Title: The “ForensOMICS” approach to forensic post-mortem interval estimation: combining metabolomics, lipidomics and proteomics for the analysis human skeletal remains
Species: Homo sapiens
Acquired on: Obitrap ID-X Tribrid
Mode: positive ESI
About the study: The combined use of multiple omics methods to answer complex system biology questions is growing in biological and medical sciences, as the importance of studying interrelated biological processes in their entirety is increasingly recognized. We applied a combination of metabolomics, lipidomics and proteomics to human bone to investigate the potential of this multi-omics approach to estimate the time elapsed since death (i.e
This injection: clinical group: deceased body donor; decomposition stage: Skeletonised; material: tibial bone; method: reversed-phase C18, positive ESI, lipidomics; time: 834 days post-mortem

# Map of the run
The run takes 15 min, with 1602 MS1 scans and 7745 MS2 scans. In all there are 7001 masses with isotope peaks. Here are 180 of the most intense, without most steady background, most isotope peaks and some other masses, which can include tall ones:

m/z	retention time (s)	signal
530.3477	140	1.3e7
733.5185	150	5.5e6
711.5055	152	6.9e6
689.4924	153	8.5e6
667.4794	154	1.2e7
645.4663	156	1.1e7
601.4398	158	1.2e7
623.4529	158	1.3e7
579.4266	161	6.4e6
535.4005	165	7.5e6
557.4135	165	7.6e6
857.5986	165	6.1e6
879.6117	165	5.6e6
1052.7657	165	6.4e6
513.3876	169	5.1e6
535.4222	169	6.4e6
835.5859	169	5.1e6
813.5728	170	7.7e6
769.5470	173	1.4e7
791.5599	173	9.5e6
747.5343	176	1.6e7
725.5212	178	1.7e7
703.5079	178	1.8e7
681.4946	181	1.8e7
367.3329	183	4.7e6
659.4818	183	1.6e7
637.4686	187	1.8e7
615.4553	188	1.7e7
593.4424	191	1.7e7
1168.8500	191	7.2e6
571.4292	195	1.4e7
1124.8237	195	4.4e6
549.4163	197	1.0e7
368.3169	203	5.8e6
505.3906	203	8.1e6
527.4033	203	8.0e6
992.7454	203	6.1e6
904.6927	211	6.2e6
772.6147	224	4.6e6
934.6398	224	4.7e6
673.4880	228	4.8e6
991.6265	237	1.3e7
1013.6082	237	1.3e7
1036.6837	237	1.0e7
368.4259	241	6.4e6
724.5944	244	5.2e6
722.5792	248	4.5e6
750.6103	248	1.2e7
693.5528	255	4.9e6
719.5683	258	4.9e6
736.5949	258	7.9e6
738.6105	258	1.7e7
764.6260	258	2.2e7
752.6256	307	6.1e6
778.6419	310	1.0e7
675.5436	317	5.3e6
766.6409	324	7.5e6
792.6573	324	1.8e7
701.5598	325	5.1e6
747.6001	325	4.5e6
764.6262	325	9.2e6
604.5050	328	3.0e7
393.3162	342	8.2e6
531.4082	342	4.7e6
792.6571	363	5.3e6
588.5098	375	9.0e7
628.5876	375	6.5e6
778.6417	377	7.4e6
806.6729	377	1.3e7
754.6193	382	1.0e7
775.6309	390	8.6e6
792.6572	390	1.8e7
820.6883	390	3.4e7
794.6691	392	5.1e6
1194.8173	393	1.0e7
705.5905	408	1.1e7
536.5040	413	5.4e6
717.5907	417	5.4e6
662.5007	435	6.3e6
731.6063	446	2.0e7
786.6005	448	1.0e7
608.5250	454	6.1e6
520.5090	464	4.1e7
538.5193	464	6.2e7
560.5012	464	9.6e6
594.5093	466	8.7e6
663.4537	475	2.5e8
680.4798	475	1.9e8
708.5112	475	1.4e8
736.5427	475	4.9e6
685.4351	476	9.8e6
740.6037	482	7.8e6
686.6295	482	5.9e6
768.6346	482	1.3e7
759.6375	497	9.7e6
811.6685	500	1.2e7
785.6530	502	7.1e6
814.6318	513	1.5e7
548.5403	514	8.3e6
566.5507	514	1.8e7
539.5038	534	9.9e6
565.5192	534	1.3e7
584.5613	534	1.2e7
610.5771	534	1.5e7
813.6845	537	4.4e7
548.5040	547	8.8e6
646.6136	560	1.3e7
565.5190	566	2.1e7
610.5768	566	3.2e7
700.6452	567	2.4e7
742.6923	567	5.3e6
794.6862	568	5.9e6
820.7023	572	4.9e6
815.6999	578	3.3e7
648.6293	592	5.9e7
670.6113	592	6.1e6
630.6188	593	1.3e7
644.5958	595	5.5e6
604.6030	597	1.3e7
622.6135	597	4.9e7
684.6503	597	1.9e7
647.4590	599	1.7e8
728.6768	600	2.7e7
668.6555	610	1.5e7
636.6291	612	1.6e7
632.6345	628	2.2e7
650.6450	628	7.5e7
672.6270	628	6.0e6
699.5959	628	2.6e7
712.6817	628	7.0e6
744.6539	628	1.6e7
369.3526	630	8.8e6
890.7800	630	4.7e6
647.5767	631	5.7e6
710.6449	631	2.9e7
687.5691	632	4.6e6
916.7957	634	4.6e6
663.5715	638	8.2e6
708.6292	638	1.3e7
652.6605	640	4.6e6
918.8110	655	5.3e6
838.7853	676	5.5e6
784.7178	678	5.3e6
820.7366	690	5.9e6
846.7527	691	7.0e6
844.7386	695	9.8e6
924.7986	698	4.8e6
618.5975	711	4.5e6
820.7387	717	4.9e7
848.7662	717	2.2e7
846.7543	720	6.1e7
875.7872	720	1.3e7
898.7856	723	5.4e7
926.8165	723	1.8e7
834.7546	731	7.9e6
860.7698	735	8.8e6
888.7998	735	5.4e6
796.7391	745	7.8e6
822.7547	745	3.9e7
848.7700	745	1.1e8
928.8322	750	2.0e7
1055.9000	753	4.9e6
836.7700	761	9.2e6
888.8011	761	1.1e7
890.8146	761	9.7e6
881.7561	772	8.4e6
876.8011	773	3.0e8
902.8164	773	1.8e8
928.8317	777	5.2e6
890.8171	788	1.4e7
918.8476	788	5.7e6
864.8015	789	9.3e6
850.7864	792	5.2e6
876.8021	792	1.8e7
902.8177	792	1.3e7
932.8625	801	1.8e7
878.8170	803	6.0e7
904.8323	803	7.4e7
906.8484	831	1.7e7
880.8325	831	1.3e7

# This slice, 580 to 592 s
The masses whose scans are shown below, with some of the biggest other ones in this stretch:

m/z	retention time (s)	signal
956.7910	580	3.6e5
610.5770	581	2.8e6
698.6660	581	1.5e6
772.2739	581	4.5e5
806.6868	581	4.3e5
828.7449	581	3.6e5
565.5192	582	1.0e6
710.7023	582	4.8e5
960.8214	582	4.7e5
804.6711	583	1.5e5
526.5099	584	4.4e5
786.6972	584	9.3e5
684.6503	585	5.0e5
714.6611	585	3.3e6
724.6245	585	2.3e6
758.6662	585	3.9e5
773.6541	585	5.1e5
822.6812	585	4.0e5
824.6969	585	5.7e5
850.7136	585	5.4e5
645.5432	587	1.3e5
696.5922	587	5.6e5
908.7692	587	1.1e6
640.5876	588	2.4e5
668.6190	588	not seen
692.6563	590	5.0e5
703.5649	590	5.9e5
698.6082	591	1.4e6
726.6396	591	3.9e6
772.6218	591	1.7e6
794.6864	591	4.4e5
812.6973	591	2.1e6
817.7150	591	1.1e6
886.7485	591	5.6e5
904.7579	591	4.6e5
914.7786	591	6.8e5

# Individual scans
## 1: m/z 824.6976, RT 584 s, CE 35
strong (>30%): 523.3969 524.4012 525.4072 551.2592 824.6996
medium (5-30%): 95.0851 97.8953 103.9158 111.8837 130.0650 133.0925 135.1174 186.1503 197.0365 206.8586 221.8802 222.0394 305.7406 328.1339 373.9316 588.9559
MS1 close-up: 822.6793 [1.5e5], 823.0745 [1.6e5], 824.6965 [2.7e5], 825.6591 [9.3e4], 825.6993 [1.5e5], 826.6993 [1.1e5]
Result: Fragments with one fitting formula: 130.0650 C9H8N+, 95.0851 C7H11+.

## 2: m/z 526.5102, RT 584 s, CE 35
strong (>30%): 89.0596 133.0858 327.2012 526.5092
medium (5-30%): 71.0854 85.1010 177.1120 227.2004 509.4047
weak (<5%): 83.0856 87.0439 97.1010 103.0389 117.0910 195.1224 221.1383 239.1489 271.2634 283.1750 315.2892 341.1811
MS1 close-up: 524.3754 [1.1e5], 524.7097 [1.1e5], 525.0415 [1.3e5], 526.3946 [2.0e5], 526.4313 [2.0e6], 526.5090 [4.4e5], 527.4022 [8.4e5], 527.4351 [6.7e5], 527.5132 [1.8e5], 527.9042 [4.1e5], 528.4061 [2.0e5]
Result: Fragments with one fitting formula: 103.0389 C4H7O3+, 89.0596 C4H9O2+, 87.0439 C4H7O2+, 85.1010 C6H13+, 71.0854 C5H11+. The spectrum may be mixed.

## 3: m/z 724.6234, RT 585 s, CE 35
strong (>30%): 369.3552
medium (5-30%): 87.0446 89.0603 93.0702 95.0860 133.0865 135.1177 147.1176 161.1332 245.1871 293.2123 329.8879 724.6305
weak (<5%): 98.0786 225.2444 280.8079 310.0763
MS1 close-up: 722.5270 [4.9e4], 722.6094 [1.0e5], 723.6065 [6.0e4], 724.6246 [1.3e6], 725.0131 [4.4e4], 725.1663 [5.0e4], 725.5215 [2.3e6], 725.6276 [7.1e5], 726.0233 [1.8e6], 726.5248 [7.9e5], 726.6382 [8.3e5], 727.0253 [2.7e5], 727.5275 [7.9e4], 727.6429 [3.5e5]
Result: Fragments with one fitting formula: 95.0860 C7H11+, 93.0702 C7H9+, 87.0446 C4H7O2+.

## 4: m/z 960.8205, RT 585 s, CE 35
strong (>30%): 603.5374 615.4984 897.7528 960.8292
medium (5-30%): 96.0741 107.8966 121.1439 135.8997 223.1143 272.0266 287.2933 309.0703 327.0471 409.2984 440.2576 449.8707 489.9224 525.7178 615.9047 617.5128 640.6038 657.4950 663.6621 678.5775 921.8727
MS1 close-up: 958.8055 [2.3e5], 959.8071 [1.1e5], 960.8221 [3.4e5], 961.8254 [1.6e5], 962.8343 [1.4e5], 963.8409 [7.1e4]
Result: The ion is C59H110NO8+. This scan alone may not settle the call.

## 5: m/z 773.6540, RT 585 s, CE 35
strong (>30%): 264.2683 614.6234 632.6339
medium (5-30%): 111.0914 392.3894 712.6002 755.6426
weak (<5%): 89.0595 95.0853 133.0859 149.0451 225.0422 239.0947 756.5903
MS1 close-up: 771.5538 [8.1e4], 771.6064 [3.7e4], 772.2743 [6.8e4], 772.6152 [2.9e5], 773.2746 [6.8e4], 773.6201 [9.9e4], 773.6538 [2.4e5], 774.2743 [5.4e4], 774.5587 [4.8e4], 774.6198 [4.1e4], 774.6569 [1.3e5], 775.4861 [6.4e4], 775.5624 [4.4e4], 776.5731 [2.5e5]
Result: Probably PE-Cer 42:1;O2, C44H89N2O6P, as [M+H]+.
Peak formulas, by exact mass:
  111.0914 C6H11N2+
  264.2683 C18H34N+
  392.3894 C26H50NO+
  614.6234 C42H80NO+
  632.6339 C42H82NO2+
  712.6002 C42H83NO5P+
  755.6426 C44H88N2O5P+

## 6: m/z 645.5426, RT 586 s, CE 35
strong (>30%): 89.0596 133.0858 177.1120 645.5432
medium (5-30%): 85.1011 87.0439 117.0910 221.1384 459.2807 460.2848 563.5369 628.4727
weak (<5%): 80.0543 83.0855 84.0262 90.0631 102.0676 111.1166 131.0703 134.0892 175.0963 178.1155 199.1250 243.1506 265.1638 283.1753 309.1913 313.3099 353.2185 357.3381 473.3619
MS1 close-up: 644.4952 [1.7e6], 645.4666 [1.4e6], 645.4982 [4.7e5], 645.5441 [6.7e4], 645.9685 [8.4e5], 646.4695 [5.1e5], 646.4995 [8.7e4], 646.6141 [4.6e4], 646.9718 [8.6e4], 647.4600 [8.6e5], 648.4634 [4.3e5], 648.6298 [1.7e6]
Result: Best ion formula, uncertain: C39H74NaO5+.
Peak formulas, by exact mass:
  85.1011 C6H13+
  87.0439 C4H7O2+
  117.0910 C6H13O2+
  645.5432 C39H74NaO5+ precursor

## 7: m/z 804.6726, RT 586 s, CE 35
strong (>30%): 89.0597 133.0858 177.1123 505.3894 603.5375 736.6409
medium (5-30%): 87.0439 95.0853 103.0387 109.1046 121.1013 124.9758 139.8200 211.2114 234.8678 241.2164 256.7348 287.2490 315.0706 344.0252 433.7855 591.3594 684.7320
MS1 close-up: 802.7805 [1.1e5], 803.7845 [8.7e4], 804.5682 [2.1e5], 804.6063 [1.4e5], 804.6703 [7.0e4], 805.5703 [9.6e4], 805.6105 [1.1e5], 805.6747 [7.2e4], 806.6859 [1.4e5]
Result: Best ion formula, uncertain: C49H90NO7+. This scan alone may not settle the call. The spectrum may be mixed.
Peak formulas, by exact mass:
  87.0439 C4H7O2+
  95.0853 C7H11+
  103.0387 C4H7O3+
  121.1013 C9H13+
  241.2164 C15H29O2+
  505.3894 C31H53O5+
  736.6409 C45H86NO6+

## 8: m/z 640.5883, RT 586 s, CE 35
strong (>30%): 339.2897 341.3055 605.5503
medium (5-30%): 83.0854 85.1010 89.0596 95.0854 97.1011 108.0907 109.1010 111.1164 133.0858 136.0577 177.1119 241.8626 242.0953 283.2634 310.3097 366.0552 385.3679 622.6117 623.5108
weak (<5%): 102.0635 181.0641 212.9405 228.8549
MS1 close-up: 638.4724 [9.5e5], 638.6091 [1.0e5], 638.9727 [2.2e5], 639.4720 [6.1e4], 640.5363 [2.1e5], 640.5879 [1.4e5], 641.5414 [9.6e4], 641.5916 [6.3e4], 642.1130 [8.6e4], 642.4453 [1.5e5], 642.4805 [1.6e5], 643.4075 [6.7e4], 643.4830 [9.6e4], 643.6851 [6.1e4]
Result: Ion C39H78NO5+, likely [M+NH4]+ of C39H74O5; structure open. Class: Glycerolipids.
Peak formulas, by exact mass:
  83.0854 C6H11+
  85.1010 C6H13+
  95.0854 C7H11+
  97.1011 C7H13+
  109.1010 C8H13+
  111.1164 C8H15+
  283.2634 C18H35O2+
  310.3097 C20H40NO+
  339.2897 C21H39O3+
  341.3055 C21H41O3+
  385.3679 C24H49O3+
  605.5503 C39H73O4+

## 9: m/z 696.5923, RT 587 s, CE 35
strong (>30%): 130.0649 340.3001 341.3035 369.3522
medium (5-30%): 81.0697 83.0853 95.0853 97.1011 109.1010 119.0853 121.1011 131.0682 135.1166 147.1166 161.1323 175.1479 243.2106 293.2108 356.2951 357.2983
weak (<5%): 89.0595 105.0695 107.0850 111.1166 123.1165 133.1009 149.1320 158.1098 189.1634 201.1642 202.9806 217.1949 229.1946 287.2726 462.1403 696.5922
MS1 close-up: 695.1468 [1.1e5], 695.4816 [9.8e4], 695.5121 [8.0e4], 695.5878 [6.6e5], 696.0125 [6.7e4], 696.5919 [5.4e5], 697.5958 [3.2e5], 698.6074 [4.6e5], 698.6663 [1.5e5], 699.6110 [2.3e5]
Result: Best ion formula, uncertain: C45H78NO4+.
Peak formulas, by exact mass:
  81.0697 C6H9+
  83.0853 C6H11+
  95.0853 C7H11+
  97.1011 C7H13+
  105.0695 C8H9+
  109.1010 C8H13+
  119.0853 C9H11+
  121.1011 C9H13+
  123.1165 C9H15+
  135.1166 C10H15+
  147.1166 C11H15+
  161.1323 C12H17+
  175.1479 C13H19+
  217.1949 C16H25+
  243.2106 C18H27+
  293.2108 C18H29O3+
  340.3001 C24H38N+
  341.3035 C21H41O3+
  356.2951 C24H38NO+
  357.2983 C21H41O4+
  369.3522 C27H45+
  696.5922 C45H78NO4+ precursor

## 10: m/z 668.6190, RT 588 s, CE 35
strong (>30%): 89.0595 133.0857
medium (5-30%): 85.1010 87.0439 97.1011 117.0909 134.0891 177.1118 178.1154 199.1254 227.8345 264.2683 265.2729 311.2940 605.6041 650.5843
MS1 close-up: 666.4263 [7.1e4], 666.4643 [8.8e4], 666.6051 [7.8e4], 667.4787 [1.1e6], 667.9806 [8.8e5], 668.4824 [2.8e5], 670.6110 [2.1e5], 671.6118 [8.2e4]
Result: Best ion formula, uncertain: C41H82NO5+.
Peak formulas, by exact mass:
  85.1010 C6H13+
  87.0439 C4H7O2+
  97.1011 C7H13+
  117.0909 C6H13O2+
  264.2683 C18H34N+
  311.2940 C20H39O2+

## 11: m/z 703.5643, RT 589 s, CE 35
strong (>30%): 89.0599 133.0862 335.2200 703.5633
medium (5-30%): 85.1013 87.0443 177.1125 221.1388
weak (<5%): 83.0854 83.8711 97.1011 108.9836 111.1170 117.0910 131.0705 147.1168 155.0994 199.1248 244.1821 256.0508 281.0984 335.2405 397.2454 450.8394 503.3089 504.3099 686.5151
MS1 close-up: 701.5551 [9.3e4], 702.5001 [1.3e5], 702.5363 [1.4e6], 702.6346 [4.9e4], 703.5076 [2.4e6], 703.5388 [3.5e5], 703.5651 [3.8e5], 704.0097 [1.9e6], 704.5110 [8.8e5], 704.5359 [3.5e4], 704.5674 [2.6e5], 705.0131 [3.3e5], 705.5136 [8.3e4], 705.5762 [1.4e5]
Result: Best ion formula, uncertain: C42H80KO5+. Another ion of the same compound would help confirm this. The spectrum may be mixed.
Peak formulas, by exact mass:
  83.0854 C6H11+
  85.1013 C6H13+
  87.0443 C4H7O2+
  97.1011 C7H13+
  111.1170 C8H15+
  117.0910 C6H13O2+
  131.0705 C6H11O3+
  703.5633 C42H80KO5+ precursor

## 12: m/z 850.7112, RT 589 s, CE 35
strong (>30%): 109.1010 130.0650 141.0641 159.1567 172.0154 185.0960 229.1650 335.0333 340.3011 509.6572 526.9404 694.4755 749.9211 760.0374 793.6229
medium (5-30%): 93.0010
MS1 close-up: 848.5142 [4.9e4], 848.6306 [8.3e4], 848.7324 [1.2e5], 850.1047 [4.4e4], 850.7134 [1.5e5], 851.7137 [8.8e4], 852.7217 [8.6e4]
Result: Best ion formula, uncertain: C51H96NO8+. This scan alone may not settle the call.

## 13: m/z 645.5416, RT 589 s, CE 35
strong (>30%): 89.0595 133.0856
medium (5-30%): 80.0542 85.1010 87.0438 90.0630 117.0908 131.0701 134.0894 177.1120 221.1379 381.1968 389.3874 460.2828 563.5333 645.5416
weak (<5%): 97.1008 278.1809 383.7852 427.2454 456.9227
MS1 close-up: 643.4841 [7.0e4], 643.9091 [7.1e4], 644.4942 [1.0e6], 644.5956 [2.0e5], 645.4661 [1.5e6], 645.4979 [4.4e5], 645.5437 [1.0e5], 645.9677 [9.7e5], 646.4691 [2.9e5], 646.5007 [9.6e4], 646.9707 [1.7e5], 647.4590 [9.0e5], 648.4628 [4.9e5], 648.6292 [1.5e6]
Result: Appears at about the same time as scan 8, and the two masses fit one molecule, C39H74O5, as [M+NH4]+ there and [M+Na]+ here. That would make the ion C39H74NaO5+.
Peak formulas, by exact mass:
  85.1010 C6H13+
  87.0438 C4H7O2+
  97.1008 C7H13+
  117.0908 C6H13O2+
  131.0701 C6H11O3+
  645.5416 C39H74NaO5+ precursor

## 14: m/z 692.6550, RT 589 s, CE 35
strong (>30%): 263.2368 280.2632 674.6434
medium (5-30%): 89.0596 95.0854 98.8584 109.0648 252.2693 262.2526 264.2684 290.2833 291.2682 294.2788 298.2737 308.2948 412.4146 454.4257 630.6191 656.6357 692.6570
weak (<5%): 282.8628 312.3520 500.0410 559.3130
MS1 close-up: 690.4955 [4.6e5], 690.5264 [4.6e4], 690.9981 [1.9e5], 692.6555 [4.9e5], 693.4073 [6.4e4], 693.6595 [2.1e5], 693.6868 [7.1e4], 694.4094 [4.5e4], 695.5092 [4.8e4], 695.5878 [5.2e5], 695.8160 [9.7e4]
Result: Probably Cer 44:2;O3, C44H85NO4, as [M+H]+.
Peak formulas, by exact mass:
  95.0854 C7H11+
  109.0648 C7H9O+
  252.2693 C17H34N+
  262.2526 C18H32N+
  263.2368 C18H31O+
  264.2684 C18H34N+
  280.2632 C18H34NO+
  290.2833 C20H36N+
  291.2682 C20H35O+
  294.2788 C19H36NO+
  298.2737 C18H36NO2+
  308.2948 C20H38NO+
  412.4146 C26H54NO2+
  454.4257 C28H56NO3+
  630.6191 C42H80NO2+
  656.6357 C44H82NO2+
  674.6434 C44H84NO3+
  692.6570 C44H86NO4+ precursor

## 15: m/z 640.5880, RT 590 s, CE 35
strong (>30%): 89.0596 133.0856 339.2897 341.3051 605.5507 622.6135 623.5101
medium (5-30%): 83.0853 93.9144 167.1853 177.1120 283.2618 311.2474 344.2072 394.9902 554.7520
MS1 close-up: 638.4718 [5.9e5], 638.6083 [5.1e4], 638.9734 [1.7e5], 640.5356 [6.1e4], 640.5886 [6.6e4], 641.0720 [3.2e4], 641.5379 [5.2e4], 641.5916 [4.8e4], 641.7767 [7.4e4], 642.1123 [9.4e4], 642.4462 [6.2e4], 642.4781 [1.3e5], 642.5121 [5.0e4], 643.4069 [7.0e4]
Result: Best ion formula, uncertain: C39H78NO5+.
Peak formulas, by exact mass:
  83.0853 C6H11+
  283.2618 C18H35O2+
  339.2897 C21H39O3+
  341.3051 C21H41O3+
  605.5507 C39H73O4+

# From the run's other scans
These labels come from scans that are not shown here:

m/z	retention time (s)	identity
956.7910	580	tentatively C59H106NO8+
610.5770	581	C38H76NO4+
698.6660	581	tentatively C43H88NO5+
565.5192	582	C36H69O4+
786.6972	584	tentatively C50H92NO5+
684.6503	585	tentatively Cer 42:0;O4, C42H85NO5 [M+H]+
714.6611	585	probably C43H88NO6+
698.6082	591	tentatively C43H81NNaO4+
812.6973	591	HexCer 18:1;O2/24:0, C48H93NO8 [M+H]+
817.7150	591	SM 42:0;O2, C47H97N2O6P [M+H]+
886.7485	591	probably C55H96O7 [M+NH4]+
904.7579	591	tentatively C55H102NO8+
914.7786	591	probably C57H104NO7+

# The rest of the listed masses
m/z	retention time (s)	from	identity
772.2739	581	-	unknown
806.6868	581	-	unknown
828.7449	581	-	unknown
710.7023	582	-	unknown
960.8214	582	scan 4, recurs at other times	probably C59H110NO8+ (perhaps background, or a peak's tail)
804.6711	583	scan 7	tentatively C49H90NO7+ (the spectrum may be mixed)
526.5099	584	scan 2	unknown
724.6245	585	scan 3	unknown
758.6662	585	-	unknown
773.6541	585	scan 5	likely PE-Cer 42:1;O2, C44H89N2O6P [M+H]+
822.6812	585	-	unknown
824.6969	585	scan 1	unknown
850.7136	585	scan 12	tentatively C51H96NO8+
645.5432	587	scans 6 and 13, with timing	probably [M+Na]+ of the molecule that gives 640.5876 (C39H74O5)
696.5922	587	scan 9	tentatively C45H78NO4+
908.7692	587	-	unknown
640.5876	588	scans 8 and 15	probably C39H74O5 [M+NH4]+
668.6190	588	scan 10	tentatively C41H82NO5+ (not in the survey scan, so doubtful)
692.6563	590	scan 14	likely Cer 44:2;O3, C44H85NO4 [M+H]+
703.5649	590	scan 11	tentatively C42H80KO5+ (the spectrum may be mixed)
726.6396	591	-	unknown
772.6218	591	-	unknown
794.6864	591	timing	probably [M+H-H2O]+ of the molecule that gives 812.6973 (HexCer 18:1;O2/24:0)

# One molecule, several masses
- At 588 s, 2 masses probably come from one molecule, C39H74O5: 640.5876 [M+NH4]+ and 645.5432 [M+Na]+.
- At 591 s, 2 masses probably come from one molecule, HexCer 18:1;O2/24:0 (C48H93NO8): 812.6973 [M+H]+ and 794.6864 [M+H-H2O]+.